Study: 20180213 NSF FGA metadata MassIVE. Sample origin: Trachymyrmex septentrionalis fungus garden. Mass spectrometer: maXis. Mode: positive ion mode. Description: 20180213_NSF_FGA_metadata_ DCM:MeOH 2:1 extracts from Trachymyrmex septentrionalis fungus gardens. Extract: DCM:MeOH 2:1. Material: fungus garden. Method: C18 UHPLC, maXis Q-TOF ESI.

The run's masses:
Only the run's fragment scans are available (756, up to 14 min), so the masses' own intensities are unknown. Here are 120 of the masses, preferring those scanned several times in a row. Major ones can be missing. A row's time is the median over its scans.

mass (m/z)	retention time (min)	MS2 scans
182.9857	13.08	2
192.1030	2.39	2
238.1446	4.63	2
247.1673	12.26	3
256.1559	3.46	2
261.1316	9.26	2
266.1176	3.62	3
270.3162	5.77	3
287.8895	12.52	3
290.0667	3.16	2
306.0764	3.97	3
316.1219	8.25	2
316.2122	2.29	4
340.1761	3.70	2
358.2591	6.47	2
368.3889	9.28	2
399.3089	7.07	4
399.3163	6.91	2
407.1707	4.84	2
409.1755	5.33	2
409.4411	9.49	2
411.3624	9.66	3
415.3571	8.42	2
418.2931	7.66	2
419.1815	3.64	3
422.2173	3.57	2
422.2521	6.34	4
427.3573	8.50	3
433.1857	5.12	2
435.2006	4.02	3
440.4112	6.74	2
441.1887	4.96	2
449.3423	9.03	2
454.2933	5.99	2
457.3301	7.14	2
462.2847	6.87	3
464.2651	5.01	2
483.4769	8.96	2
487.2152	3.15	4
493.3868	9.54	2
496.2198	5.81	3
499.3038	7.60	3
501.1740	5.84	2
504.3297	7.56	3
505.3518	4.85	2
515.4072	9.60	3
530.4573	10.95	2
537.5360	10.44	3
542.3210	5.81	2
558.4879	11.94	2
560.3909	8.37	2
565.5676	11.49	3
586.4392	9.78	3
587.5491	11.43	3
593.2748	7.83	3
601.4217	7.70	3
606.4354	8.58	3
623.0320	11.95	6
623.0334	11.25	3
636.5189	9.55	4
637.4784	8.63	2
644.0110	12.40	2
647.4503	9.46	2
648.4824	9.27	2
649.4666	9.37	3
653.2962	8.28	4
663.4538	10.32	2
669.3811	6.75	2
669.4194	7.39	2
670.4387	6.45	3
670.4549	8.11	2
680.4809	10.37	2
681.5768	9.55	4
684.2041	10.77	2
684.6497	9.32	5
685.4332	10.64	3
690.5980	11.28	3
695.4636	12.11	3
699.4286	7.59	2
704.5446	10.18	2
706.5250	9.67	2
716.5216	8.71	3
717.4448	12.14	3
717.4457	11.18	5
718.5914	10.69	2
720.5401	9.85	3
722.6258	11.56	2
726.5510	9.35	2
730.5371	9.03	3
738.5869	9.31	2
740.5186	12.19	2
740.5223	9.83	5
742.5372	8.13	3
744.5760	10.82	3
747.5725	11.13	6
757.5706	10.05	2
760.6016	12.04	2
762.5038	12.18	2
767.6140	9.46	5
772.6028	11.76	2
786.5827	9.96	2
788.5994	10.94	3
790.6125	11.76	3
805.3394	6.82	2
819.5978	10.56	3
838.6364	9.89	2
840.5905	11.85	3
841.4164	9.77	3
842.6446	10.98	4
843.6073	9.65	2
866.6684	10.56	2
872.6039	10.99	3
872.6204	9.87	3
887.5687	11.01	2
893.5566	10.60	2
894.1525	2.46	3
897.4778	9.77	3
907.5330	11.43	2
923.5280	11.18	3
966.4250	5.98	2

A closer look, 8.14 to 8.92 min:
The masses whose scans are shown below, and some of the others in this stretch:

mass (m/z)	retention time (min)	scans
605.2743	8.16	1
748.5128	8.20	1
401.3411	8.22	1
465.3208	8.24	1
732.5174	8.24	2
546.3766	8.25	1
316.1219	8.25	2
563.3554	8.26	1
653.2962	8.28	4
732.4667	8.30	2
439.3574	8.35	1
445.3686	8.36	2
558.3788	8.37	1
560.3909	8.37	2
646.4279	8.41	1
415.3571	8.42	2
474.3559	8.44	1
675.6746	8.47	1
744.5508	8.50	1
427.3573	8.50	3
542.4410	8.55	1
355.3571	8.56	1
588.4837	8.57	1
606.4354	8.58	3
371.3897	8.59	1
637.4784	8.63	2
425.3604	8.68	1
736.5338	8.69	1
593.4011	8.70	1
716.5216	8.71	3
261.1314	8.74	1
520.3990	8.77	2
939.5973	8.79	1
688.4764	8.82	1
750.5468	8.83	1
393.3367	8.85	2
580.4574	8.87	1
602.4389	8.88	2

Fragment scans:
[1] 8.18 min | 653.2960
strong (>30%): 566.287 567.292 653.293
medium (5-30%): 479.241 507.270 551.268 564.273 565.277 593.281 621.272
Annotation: C37H41N4O7+; most likely C37H40N4O7 as [M+H]+. No structure assigned. (p = 0.93).
Peaks:
- 551.268 C33H35N4O4+ (loss of C4H6O3)
- 565.277 C34H37N4O4+ (loss of C3H4O3)
- 621.272 C36H37N4O6+ (loss of CH4O)
- 653.293 precursor
Structure candidates for C37H40N4O7 [M+H]+, most likely first:
- C=Cc1c(C)c2cc3nc(c4c5nc(cc6[nH]c(cc1[nH]2)c(C)c6CC)C(C)=C5C(=O)OC4(OC)C(=O)OC)C(CCC(=O)OC)C3C, p=0.15
- C=Cc1c(C)c2cc3nc(c(C(=O)C(=O)OC)c4nc(cc5[nH]c(cc1[nH]2)c(C)c5CC)C(C)=C4C(=O)OC)C(CCC(=O)OC)C3C (in silico), p=0.05
- none of these, p=0.80

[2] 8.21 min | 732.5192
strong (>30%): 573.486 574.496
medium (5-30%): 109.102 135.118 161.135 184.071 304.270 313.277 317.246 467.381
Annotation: Tentative composition C39H75NO9P+. (p = 0.79). Likely class: Glycerophospholipids.
Peaks:
- 109.102 C8H13+
- 135.118 C10H15+
- 317.246 C21H33O2+
- 467.381 C25H56O5P+
- 573.486 C37H65O4+
- 574.496 C33H69NO4P+ (loss of C6H6O5)

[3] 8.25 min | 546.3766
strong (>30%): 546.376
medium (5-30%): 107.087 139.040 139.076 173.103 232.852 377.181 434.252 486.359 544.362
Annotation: Small ions: 107.087 C8H11+.

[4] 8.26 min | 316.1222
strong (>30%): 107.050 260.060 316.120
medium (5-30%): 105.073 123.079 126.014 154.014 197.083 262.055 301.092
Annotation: Ion formula C17H19ClN3O+; adduct and structure open. This scan alone may not settle the call.

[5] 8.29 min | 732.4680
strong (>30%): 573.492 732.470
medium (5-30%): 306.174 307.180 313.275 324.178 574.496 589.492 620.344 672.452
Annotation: No confident match or formula.

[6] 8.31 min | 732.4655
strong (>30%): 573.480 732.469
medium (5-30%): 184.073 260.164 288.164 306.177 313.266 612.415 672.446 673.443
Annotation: Losses from the precursor: C2H4O2 to 672.446.

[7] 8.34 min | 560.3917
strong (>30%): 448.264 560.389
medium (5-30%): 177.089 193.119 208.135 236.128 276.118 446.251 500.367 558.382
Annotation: C31H55NNaO6+; most likely C31H55NO6 as [M+Na]+. No structure assigned. This scan alone may not settle the call. (p = 0.78).
Peaks:
- 177.089 C9H14NaO2+
- 193.119 C10H18NaO2+
- 236.128 C13H18NO3+
- 276.118 C13H19NNaO4+
- 446.251 C23H37NNaO6+ (loss of C8H18)
- 448.264 C23H39NNaO6+ (loss of C8H16)
- 500.367 C29H51NNaO4+ (loss of C2H4O2)
- 560.389 precursor

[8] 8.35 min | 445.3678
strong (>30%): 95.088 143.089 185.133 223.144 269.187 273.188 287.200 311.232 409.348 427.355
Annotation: Tentative composition C29H49O3+. Much of the strong signal is not assigned to this ion.

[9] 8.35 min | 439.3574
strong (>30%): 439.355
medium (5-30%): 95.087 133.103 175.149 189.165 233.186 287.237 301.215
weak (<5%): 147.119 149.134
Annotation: No annotation.

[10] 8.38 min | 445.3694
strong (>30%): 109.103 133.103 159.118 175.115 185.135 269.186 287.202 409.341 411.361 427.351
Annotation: Tentative composition C29H49O3+. This scan alone may not settle the call. Much of the strong signal is not assigned to this ion.

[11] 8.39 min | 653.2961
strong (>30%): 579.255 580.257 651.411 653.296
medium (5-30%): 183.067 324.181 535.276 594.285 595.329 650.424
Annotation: Tentative composition C37H41N4O7+.

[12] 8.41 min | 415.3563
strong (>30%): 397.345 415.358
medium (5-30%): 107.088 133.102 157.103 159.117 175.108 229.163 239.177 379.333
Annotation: Ion formula C28H47O2+; adduct and structure open.

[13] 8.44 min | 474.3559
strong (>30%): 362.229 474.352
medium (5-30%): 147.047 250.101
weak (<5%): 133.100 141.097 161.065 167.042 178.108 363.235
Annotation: Tentative composition C29H48NO4+. (p = 0.83).
Peaks:
- 133.100 C10H13+
- 178.108 C7H16NO4+
- 362.229 C21H32NO4+ (loss of C8H16)
- 474.352 precursor

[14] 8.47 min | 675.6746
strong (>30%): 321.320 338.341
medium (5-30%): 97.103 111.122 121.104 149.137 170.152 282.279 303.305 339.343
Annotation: Tentative composition C44H87N2O2+. This scan alone may not settle the call. (p = 0.85).
Peaks:
- 170.152 C10H20NO+
- 282.279 C18H36NO+
- 303.305 C22H39+
- 338.341 C22H44NO+

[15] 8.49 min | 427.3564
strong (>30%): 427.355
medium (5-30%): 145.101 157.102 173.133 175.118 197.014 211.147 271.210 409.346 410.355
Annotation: Ion formula C29H47O2+; adduct and structure open.

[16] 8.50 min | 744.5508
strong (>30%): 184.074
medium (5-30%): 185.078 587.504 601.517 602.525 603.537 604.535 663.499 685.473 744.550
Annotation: Ion formula C41H79NO8P+; adduct and structure open. (p = 0.96). Likely class: Glycerophospholipids.
Peaks:
- 587.504 C38H67O4+
- 601.517 C39H69O4+
- 602.525 C35H73NO4P+ (loss of C6H6O4)
- 603.537 C39H71O4+ (loss of C2H8NO4P)
- 663.499 C36H72O8P+ (loss of C5H7N)
- 685.473 C38H70O8P+ (loss of C3H9N)
- 744.550 precursor

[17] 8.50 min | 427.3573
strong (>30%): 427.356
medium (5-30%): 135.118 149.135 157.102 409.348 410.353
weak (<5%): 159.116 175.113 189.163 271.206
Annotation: C29H47O2+; most likely C29H46O2 as [M+H]+. No structure assigned. (p = 0.76). Likely class: Steroids and steroid derivatives.
Peaks:
- 157.102 C12H13+
- 159.116 C12H15+
- 189.163 C14H21+
- 271.206 C19H27O+ (loss of C10H20O)
- 409.348 C29H45O+ (loss of H2O)
- 427.356 precursor

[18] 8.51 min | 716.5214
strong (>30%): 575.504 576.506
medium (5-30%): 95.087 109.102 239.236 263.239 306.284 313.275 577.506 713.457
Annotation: Fragments are those of a phosphatidylethanolamine. Mass fits PE 34:2, C39H74NO8P, as [M+H]+.
Peaks:
- 95.087 C7H11+
- 109.102 C8H13+
- 239.236 C16H31O+
- 575.504 C37H67O4+ (loss of C2H8NO4P)

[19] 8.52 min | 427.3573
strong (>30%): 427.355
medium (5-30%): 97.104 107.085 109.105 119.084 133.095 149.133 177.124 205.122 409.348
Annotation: Ion formula C29H47O2+; adduct and structure open.

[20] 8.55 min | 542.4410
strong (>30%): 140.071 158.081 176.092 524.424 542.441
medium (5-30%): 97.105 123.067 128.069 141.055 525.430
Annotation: Candidate ion formulas, none certain: C31H60NO6+ 0.54. Assuming C31H60NO6+: fragment formulas: 176.092 C7H14NO4+, 158.081 C7H12NO3+, 141.055 C7H9O3+.

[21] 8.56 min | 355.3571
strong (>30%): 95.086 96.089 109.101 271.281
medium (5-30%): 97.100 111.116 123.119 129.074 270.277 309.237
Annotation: C23H47O2+; most likely C23H46O2 as [M+H]+. No structure assigned. (p = 0.79).
Peaks:
- 95.086 C7H11+
- 97.100 C7H13+
- 109.101 C8H13+
- 111.116 C8H15+
Structure candidates for C23H46O2 [M+H]+, most likely first:
- Tricosanoate, CCCCCCCCCCCCCCCCCCCCCCC(=O)O, p=0.16
- none of these, p=0.84

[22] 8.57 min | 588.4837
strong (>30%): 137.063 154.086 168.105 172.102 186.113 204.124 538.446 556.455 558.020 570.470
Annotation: Tentative composition C33H66NO7+. (p = 0.58).
Peaks:
- 154.086 C8H12NO2+
- 186.113 C9H16NO3+
- 204.124 C9H18NO4+
- 538.446 C32H60NO5+
- 556.455 C32H62NO6+ (loss of CH4O)
- 570.470 C33H64NO6+ (loss of H2O)

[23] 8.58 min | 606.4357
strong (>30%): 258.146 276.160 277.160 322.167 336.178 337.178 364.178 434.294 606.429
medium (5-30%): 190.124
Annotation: Unknown.

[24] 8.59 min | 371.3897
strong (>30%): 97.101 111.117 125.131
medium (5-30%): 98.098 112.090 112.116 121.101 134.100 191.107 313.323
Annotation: Candidate ion formulas, none certain: C24H51O2+ 0.53. The first would be C24H50O2 as [M+H]+. Assuming C24H51O2+: fragment formulas: 125.131 C9H17+, 111.117 C8H15+, 97.101 C7H13+.

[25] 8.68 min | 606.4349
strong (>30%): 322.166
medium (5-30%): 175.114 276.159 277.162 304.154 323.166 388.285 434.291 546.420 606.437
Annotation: Candidate ion formulas, none certain: C32H64NO7S+ 0.20.

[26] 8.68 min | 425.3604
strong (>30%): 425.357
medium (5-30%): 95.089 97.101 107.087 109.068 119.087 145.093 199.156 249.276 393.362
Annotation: Small ions: 97.101 C7H13+.

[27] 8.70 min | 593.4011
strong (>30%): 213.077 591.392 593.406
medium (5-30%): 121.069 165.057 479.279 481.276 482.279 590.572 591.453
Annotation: Ion formula C32H58NaO8+; adduct and structure open. This scan alone may not settle the call.

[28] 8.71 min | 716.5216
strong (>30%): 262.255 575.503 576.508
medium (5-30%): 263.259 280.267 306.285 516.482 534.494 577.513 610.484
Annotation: Lipid: PE 34:2 (C39H74NO8P, [M+H]+).
Peaks:
- 575.503 C37H67O4+ (loss of C2H8NO4P)

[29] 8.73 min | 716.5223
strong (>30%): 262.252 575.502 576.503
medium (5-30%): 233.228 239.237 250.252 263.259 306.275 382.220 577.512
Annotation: PE 34:2, C39H74NO8P, [M+H]+; phosphatidylethanolamine by its class-specific fragments.
Peaks:
- 239.237 C16H31O+
- 250.252 C17H32N+
- 262.252 C18H32N+
- 575.502 C37H67O4+ (loss of C2H8NO4P)

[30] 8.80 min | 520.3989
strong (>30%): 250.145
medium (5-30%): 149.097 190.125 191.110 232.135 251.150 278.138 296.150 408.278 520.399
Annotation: Small ions: 149.097 C10H13O+.

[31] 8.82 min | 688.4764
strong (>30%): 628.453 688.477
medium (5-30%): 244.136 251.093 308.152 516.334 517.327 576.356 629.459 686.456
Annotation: Losses from the precursor: C2H4O2 to 628.453.

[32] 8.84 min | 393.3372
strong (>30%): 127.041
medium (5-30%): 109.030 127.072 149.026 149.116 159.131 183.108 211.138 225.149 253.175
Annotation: Small ions: 149.116 C7H17O3+.

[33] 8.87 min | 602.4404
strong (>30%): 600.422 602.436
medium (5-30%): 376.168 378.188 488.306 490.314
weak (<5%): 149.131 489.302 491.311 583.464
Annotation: Tentative composition C34H61NNaO6+. This scan alone may not settle the call. (p = 0.74).
Peaks:
- 149.131 C11H17+
- 378.188 C18H29NNaO6+
- 490.314 C26H45NNaO6+ (loss of C8H16)
- 602.436 precursor

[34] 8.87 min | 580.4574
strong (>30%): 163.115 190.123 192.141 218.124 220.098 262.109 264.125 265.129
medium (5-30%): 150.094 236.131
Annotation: Tentative composition C34H62NO6+. This ion alone may not settle the call.

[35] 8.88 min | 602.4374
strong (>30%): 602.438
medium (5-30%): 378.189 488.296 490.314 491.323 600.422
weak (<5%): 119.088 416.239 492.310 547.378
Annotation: Tentative composition C34H61NNaO6+. (p = 0.58).
Peaks:
- 378.189 C18H29NNaO6+
- 416.239 C22H35NNaO5+ (loss of C12H26O)
- 488.296 C26H43NNaO6+ (loss of C8H18)
- 490.314 C26H45NNaO6+ (loss of C8H16)
- 602.438 precursor

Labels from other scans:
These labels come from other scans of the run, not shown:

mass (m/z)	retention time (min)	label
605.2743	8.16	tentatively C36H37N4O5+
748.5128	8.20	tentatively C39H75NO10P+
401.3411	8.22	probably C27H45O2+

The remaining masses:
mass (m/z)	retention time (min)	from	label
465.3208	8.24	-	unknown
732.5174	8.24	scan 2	tentatively C39H75NO9P+
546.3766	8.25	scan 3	unknown
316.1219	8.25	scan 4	probably C17H19ClN3O+
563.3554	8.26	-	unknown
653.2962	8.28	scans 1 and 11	probably C37H40N4O7 [M+H]+
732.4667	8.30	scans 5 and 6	unknown
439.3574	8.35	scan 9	unknown
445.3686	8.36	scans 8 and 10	tentatively C29H49O3+ (the spectrum may be mixed)
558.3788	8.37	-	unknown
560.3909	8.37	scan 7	probably C31H55NO6 [M+Na]+
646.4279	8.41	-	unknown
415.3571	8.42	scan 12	probably C28H47O2+
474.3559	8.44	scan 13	tentatively C29H48NO4+
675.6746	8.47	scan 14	tentatively C44H87N2O2+
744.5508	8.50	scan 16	C41H79NO8P+
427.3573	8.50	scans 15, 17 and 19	probably C29H46O2 [M+H]+
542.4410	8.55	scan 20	unknown
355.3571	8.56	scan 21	probably C23H46O2 [M+H]+
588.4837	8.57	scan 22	tentatively C33H66NO7+
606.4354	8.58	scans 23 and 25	unknown
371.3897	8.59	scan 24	unknown
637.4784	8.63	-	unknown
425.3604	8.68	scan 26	unknown
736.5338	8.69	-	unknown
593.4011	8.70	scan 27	probably C32H58NaO8+
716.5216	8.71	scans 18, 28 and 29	PE 34:2, C39H74NO8P [M+H]+
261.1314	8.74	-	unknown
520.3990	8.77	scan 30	unknown
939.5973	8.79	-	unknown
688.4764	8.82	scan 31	unknown
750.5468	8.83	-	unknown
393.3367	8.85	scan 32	unknown
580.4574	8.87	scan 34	tentatively C34H62NO6+
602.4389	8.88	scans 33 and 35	tentatively C34H61NNaO6+